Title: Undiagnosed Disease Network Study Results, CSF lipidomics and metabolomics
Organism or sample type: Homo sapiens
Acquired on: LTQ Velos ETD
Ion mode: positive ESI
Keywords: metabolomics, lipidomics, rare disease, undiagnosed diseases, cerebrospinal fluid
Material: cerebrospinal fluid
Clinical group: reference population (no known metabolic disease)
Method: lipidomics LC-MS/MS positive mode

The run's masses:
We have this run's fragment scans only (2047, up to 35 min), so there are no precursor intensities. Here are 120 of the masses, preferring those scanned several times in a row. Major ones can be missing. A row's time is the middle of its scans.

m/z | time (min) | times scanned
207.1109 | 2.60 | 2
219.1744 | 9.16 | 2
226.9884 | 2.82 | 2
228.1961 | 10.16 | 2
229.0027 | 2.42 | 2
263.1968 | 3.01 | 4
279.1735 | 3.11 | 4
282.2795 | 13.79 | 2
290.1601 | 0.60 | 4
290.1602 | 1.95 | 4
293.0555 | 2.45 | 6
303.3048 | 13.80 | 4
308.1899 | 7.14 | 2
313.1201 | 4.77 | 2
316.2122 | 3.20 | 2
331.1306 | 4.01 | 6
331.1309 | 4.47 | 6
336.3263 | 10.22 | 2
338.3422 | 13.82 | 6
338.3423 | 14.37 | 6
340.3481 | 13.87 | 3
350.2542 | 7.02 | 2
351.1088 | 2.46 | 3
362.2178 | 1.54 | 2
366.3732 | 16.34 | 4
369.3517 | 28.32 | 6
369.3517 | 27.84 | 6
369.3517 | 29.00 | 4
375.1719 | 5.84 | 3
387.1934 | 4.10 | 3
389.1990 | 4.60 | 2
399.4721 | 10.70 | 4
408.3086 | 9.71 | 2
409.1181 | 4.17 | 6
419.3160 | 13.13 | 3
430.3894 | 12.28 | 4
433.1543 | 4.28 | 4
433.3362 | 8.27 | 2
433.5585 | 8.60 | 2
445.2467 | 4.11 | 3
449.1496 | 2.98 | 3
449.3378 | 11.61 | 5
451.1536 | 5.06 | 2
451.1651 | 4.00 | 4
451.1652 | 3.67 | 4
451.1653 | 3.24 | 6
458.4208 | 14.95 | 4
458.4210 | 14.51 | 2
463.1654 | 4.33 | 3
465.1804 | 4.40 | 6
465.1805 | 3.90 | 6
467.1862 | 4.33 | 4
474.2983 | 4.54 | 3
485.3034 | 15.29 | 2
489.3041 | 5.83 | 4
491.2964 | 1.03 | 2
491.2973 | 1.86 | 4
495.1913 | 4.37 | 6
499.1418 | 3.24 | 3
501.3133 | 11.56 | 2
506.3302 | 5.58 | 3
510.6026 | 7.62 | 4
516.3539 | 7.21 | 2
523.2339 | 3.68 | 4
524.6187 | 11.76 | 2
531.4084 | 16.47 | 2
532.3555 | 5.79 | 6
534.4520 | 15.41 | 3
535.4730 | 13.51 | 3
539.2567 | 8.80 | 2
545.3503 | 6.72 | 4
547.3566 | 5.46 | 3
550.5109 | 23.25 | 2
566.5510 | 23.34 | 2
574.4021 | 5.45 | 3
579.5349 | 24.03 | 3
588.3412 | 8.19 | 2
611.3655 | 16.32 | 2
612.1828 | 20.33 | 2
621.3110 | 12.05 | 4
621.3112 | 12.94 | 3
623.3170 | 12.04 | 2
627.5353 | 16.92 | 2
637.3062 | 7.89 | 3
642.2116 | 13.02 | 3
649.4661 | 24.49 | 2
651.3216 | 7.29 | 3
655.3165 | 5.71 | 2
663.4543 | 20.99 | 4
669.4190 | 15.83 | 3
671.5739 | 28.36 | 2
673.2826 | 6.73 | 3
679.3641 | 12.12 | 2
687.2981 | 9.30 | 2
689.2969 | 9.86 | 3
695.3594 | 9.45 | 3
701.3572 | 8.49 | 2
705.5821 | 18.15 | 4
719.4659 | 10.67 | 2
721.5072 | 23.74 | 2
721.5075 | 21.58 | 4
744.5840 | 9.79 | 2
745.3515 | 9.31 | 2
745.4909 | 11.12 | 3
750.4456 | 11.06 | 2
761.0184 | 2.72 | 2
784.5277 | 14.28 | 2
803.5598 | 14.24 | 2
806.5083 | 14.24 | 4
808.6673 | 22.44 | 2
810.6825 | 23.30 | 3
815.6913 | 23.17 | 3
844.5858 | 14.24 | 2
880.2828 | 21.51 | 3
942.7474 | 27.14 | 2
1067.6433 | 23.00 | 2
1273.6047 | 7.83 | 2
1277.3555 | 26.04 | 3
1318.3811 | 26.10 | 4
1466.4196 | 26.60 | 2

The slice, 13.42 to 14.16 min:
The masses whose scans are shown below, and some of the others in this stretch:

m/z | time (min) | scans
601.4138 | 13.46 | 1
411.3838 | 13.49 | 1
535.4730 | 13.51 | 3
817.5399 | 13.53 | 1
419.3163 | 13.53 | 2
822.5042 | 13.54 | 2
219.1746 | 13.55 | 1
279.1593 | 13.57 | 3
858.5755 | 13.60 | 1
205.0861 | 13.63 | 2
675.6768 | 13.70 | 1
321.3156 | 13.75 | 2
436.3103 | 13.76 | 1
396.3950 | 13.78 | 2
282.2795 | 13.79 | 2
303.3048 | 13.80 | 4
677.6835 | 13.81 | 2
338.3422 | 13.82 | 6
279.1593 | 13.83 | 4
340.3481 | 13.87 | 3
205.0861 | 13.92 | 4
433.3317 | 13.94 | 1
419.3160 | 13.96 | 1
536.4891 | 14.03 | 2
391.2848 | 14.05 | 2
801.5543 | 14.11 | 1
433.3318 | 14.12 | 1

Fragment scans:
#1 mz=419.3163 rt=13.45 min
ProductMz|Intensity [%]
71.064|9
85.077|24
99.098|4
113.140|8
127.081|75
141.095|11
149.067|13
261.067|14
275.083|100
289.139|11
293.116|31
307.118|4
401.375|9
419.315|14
Ion formula C26H43O4+; adduct and structure open. A better scan would help confirm this. Some main peaks are unassigned, so the spectrum may be mixed.

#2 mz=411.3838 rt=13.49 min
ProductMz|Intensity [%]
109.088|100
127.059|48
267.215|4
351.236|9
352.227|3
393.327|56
Best ion formula, uncertain: C26H51O3+. A better scan would help confirm this. Some main peaks are unassigned, so the spectrum may be mixed.

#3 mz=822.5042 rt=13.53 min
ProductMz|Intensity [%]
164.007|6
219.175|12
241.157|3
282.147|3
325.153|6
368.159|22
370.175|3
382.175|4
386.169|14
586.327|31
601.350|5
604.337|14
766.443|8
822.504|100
C48H69N3NaO7+; most likely C48H69N3O7 as [M+Na]+. No structure assigned. Estimated probability 0.89.
Chance of each structure for C48H69N3O7 [M+Na]+: 0.07 CC(C)(C)c1cc(Cn2c(=O)n(Cc3cc(C(C)(C)C)c(O)c(C(C)(C)C)c3)c(=O)n(Cc3cc(C(C)(C)C)c(O)c(C(C)(C)CO)c3)c2=O)cc(C(C)(C)C)c1O (in silico); 0.04 CC(C)(C)c1cc(Cn2c(=O)n(Cc3cc(C(C)(C)C)c(O)c(C(C)(C)C)c3)c(=O)n(C(O)c3cc(C(C)(C)C)c(O)c(C(C)(C)C)c3)c2=O)cc(C(C)(C)C)c1O (in silico); 0.04 CC(C)(C)c1cc(Cn2c(=O)n(Cc3cc(C(C)(C)C)c(O)c(C(C)(C)C)c3)c(=O)n(Cc3cc(C(C)(C)C)c(O)c(C(C)(C)C)c3O)c2=O)cc(C(C)(C)C)c1O (in silico); 0.85 something else
Fragment ions: 164.007 = C4H3N3NaO3+; 219.175 = C15H23O+; 241.157 = C15H22NaO+; 282.147 = C16H21NNaO2+; 325.153 = C17H22N2NaO3+; 368.159 = C18H23N3NaO4+; 370.175 = C18H25N3NaO4+; 382.175 = C19H25N3NaO4+; 386.169 = C18H25N3NaO5+; 601.350 = C36H50NaO6+; 766.443 = C44H61N3NaO7+; 822.504 = C48H69N3NaO7+ (precursor)

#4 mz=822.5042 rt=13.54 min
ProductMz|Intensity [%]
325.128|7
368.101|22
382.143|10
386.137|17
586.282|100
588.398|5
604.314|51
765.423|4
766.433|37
C48H69N3NaO7+; most likely C48H69N3O7 as [M+Na]+. No structure assigned. A better scan would help confirm this. Estimated probability 0.83.
Chance of each structure for C48H69N3O7 [M+Na]+: 0.05 CC(C)(C)c1cc(Cn2c(=O)n(Cc3cc(C(C)(C)C)c(O)c(C(C)(C)C)c3)c(=O)n(Cc3cc(C(C)(C)C)c(O)c(C(C)(C)CO)c3)c2=O)cc(C(C)(C)C)c1O (in silico); 0.03 CC(C)(C)c1cc(Cn2c(=O)n(Cc3cc(C(C)(C)C)c(O)c(C(C)(C)C)c3)c(=O)n(C(O)c3cc(C(C)(C)C)c(O)c(C(C)(C)C)c3)c2=O)cc(C(C)(C)C)c1O (in silico); 0.03 CC(C)(C)c1cc(Cn2c(=O)n(Cc3cc(C(C)(C)C)c(O)c(C(C)(C)C)c3)c(=O)n(Cc3cc(C(C)(C)C)c(O)c(C(C)(C)C)c3O)c2=O)cc(C(C)(C)C)c1O (in silico); 0.89 something else
Fragment ions: 325.128 = C16H21O7+; 368.101 = C20H15N3NaO3+; 386.137 = C22H21NNaO4+; 586.282 = C35H40NO7+; 604.314 = C36H43N3NaO4+

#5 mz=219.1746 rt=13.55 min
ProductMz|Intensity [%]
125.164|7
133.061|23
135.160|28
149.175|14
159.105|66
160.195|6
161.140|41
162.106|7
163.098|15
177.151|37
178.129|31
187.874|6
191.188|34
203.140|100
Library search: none. No confident formula.

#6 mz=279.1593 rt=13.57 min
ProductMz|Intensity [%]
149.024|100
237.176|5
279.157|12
Tentatively Dibutyl phthalate, CCCCOC(=O)c1ccccc1C(=O)OCCCC or a related isomer (C16H22O4, [M+H]+). Estimated probability 0.52. Class: Benzene and substituted derivatives.
Fragment ions: 149.024 = C8H5O3+; 279.157 = C16H23O4+ (precursor)

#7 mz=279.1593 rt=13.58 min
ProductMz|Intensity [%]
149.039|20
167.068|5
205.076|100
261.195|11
Ion formula C16H23O4+; adduct and structure open. A better scan would help confirm this. Some main peaks are unassigned, so the spectrum may be mixed.

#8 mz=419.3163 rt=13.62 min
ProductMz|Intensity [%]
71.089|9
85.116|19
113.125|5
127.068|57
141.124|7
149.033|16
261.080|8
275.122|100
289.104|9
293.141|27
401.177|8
Best ion formula, uncertain: C26H43O4+. A better scan would help confirm this. Some main peaks are unassigned, so the spectrum may be mixed.

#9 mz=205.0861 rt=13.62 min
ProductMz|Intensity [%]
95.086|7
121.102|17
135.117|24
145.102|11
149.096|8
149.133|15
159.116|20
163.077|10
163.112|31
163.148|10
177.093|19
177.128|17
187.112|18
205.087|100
Ion formula C12H13O3+; adduct and structure open. A better scan would help confirm this.

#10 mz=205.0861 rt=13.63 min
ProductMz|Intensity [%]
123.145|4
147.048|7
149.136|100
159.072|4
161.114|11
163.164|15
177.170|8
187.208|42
Ion formula C12H13O3+; adduct and structure open. A better scan would help confirm this. Some main peaks are unassigned, so the spectrum may be mixed.

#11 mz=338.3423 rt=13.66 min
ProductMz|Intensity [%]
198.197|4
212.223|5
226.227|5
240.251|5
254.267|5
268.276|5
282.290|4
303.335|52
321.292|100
Best ion formula, uncertain: C22H44NO+. A better scan would help confirm this. Some main peaks are unassigned, so the spectrum may be mixed.

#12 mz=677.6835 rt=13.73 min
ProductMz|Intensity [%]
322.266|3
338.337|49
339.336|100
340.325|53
Ion formula C44H87N2O2+; adduct and structure open. What was isolated is the M+2 isotope of that ion.

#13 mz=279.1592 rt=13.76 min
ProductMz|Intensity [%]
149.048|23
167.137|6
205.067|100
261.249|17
Ion formula C16H23O4+; adduct and structure open. A better scan would help confirm this. Some main peaks are unassigned, so the spectrum may be mixed.

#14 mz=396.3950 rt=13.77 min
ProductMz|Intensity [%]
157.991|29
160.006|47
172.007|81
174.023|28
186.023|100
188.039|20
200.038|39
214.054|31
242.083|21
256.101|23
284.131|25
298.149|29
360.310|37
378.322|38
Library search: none. No confident formula.

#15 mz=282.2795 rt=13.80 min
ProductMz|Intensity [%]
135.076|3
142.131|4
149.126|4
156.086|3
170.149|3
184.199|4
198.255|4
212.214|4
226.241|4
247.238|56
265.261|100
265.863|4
Best ion formula, uncertain: C18H36NO+. Some main peaks are unassigned, so the spectrum may be mixed.

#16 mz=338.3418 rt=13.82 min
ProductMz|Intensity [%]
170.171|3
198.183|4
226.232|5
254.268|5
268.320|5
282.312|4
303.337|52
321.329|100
Best ion formula, uncertain: C22H44NO+. A better scan would help confirm this. Some main peaks are unassigned, so the spectrum may be mixed.

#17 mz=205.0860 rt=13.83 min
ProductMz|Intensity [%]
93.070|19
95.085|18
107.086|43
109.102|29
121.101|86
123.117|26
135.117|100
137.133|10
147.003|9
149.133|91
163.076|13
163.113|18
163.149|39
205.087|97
Ion formula C12H13O3+; adduct and structure open.

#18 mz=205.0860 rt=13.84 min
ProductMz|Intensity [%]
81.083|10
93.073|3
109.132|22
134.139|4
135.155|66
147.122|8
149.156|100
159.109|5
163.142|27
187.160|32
Ion formula C12H13O3+; adduct and structure open. A better scan would help confirm this. Some main peaks are unassigned, so the spectrum may be mixed.

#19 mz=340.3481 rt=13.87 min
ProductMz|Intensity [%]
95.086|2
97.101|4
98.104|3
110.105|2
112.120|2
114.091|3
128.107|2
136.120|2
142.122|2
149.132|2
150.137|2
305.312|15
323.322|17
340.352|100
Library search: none. No confident formula. Losses from the precursor: NH3 to 323.322, H2O + NH3 to 305.312. Low-mass fragments fit 128.107 C7H14NO+, 114.091 C6H12NO+, 97.101 C7H13+, 95.086 C7H11+.

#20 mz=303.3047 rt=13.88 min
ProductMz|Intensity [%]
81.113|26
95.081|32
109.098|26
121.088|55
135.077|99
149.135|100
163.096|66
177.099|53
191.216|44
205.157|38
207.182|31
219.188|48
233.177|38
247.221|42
Ion formula C22H39+; adduct and structure open. A better scan would help confirm this. Some main peaks are unassigned, so the spectrum may be mixed.

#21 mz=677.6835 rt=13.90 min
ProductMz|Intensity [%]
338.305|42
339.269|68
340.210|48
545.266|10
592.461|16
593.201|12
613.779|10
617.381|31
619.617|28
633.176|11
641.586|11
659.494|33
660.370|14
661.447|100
Best ion formula, uncertain: C44H87N2O2+. What was isolated is the M+2 isotope of that ion.

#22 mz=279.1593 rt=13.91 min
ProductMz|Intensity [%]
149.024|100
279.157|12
Tentatively Dibutyl phthalate, CCCCOC(=O)c1ccccc1C(=O)OCCCC or a related isomer (C16H22O4, [M+H]+). Estimated probability 0.53. Class: Benzene and substituted derivatives.
Fragment ions: 149.024 = C8H5O3+; 279.157 = C16H23O4+ (precursor)

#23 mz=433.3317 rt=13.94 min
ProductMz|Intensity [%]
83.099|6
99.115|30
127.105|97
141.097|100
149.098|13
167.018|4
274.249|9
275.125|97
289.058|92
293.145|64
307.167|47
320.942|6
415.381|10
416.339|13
Best ion formula, uncertain: C27H45O4+. A better scan would help confirm this. Some main peaks are unassigned, so the spectrum may be mixed.

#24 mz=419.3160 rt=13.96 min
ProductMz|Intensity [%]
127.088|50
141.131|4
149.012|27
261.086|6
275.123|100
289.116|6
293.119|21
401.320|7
Best ion formula, uncertain: C26H43O4+. A better scan would help confirm this. Some main peaks are unassigned, so the spectrum may be mixed.

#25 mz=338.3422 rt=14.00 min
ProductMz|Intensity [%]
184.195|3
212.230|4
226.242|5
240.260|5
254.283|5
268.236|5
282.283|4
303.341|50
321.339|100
Best ion formula, uncertain: C22H44NO+. Estimated probability 0.87.

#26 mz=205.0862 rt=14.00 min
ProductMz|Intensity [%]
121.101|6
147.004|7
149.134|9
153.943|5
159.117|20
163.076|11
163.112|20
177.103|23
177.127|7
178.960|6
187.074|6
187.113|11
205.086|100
Best ion formula, uncertain: C12H13O3+. A better scan would help confirm this.

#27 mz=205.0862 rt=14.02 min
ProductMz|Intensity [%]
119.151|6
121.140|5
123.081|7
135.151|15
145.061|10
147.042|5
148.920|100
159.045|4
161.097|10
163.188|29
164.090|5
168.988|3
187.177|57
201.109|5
Ion formula C12H13O3+; adduct and structure open. A better scan would help confirm this. Some main peaks are unassigned, so the spectrum may be mixed.

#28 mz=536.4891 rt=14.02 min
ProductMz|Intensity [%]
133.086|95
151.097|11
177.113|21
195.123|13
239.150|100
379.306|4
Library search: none. No confident formula. Low-mass fragments fit 151.097 C6H15O4+, 133.086 C6H13O3+. Often a marker: 133.086 (polyethylene glycol unit); isomers are possible.

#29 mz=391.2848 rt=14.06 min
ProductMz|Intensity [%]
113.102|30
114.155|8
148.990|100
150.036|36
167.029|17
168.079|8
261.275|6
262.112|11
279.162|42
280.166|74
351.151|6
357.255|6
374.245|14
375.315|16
Best ion formula, uncertain: C24H39O4+. Some main peaks are unassigned, so the spectrum may be mixed.

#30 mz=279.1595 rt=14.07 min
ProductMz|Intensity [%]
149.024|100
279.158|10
Tentatively Dibutyl phthalate, CCCCOC(=O)c1ccccc1C(=O)OCCCC or a related isomer (C16H22O4, [M+H]+). Estimated probability 0.52. Class: Benzene and substituted derivatives.
Fragment ions: 149.024 = C8H5O3+; 279.158 = C16H23O4+ (precursor)

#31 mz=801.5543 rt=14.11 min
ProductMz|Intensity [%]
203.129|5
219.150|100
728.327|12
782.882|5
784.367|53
[M+NH4]+ of C48H69N3O6; best candidate, uncertain: Irganox 3114, CC(C)(C)c1cc(Cn2c(=O)n(Cc3cc(C(C)(C)C)c(O)c(C(C)(C)C)c3)c(=O)n(Cc3cc(C(C)(C)C)c(O)c(C(C)(C)C)c3)c2=O)cc(C(C)(C)C)c1O. A better scan would help confirm this. Estimated probability 0.53.
Chance of each structure for C48H69N3O6 [M+NH4]+: 0.53 Irganox 3114, CC(C)(C)c1cc(Cn2c(=O)n(Cc3cc(C(C)(C)C)c(O)c(C(C)(C)C)c3)c(=O)n(Cc3cc(C(C)(C)C)c(O)c(C(C)(C)C)c3)c2=O)cc(C(C)(C)C)c1O; 0.47 something else
Fragment ions: 219.150 = C13H19N2O+

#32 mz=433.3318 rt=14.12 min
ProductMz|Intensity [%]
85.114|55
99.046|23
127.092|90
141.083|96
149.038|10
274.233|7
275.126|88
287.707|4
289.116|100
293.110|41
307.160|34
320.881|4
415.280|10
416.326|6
Best ion formula, uncertain: C27H45O4+. A better scan would help confirm this. Some main peaks are unassigned, so the spectrum may be mixed.

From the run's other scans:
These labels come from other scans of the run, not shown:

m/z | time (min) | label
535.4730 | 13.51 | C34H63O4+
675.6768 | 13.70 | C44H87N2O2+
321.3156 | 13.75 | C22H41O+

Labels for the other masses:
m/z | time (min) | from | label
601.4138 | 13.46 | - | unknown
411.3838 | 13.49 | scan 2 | tentatively C26H51O3+ (the spectrum may be mixed)
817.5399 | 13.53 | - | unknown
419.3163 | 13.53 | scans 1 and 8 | probably C26H43O4+ (the spectrum may be mixed)
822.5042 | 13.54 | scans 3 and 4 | probably C48H69N3O7 [M+Na]+
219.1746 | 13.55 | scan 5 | unknown
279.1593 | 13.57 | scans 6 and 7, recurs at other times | tentatively Dibutyl phthalate or an isomer, C16H22O4 [M+H]+, usually a lab contaminant (perhaps background, or a peak's tail)
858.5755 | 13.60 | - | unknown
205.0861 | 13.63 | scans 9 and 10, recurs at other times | probably C12H13O3+ (perhaps background, or a peak's tail)
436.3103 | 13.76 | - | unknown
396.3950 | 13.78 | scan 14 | unknown
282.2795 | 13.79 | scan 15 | tentatively C18H36NO+ (the spectrum may be mixed)
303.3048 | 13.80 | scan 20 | probably C22H39+ (the spectrum may be mixed)
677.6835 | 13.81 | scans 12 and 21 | perhaps an isotope peak of C44H87N2O2+
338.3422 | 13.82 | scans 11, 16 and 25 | tentatively C22H44NO+ (the spectrum may be mixed)
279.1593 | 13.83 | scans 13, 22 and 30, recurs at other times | tentatively Dibutyl phthalate or an isomer, C16H22O4 [M+H]+, usually a lab contaminant (perhaps background, or a peak's tail)
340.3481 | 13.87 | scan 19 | unknown
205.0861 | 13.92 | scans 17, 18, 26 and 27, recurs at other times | probably C12H13O3+ (perhaps background, or a peak's tail)
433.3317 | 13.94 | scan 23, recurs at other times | tentatively C27H45O4+ (the spectrum may be mixed) (perhaps background, or a peak's tail)
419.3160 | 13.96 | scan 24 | tentatively C26H43O4+ (the spectrum may be mixed)
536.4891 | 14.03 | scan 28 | unknown
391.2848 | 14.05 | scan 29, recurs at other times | tentatively C24H39O4+ (the spectrum may be mixed) (perhaps background, or a peak's tail)
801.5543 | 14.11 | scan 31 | tentatively Irganox 3114, C48H69N3O6 [M+NH4]+, usually a lab contaminant
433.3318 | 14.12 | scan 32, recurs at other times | tentatively C27H45O4+ (the spectrum may be mixed) (perhaps background, or a peak's tail)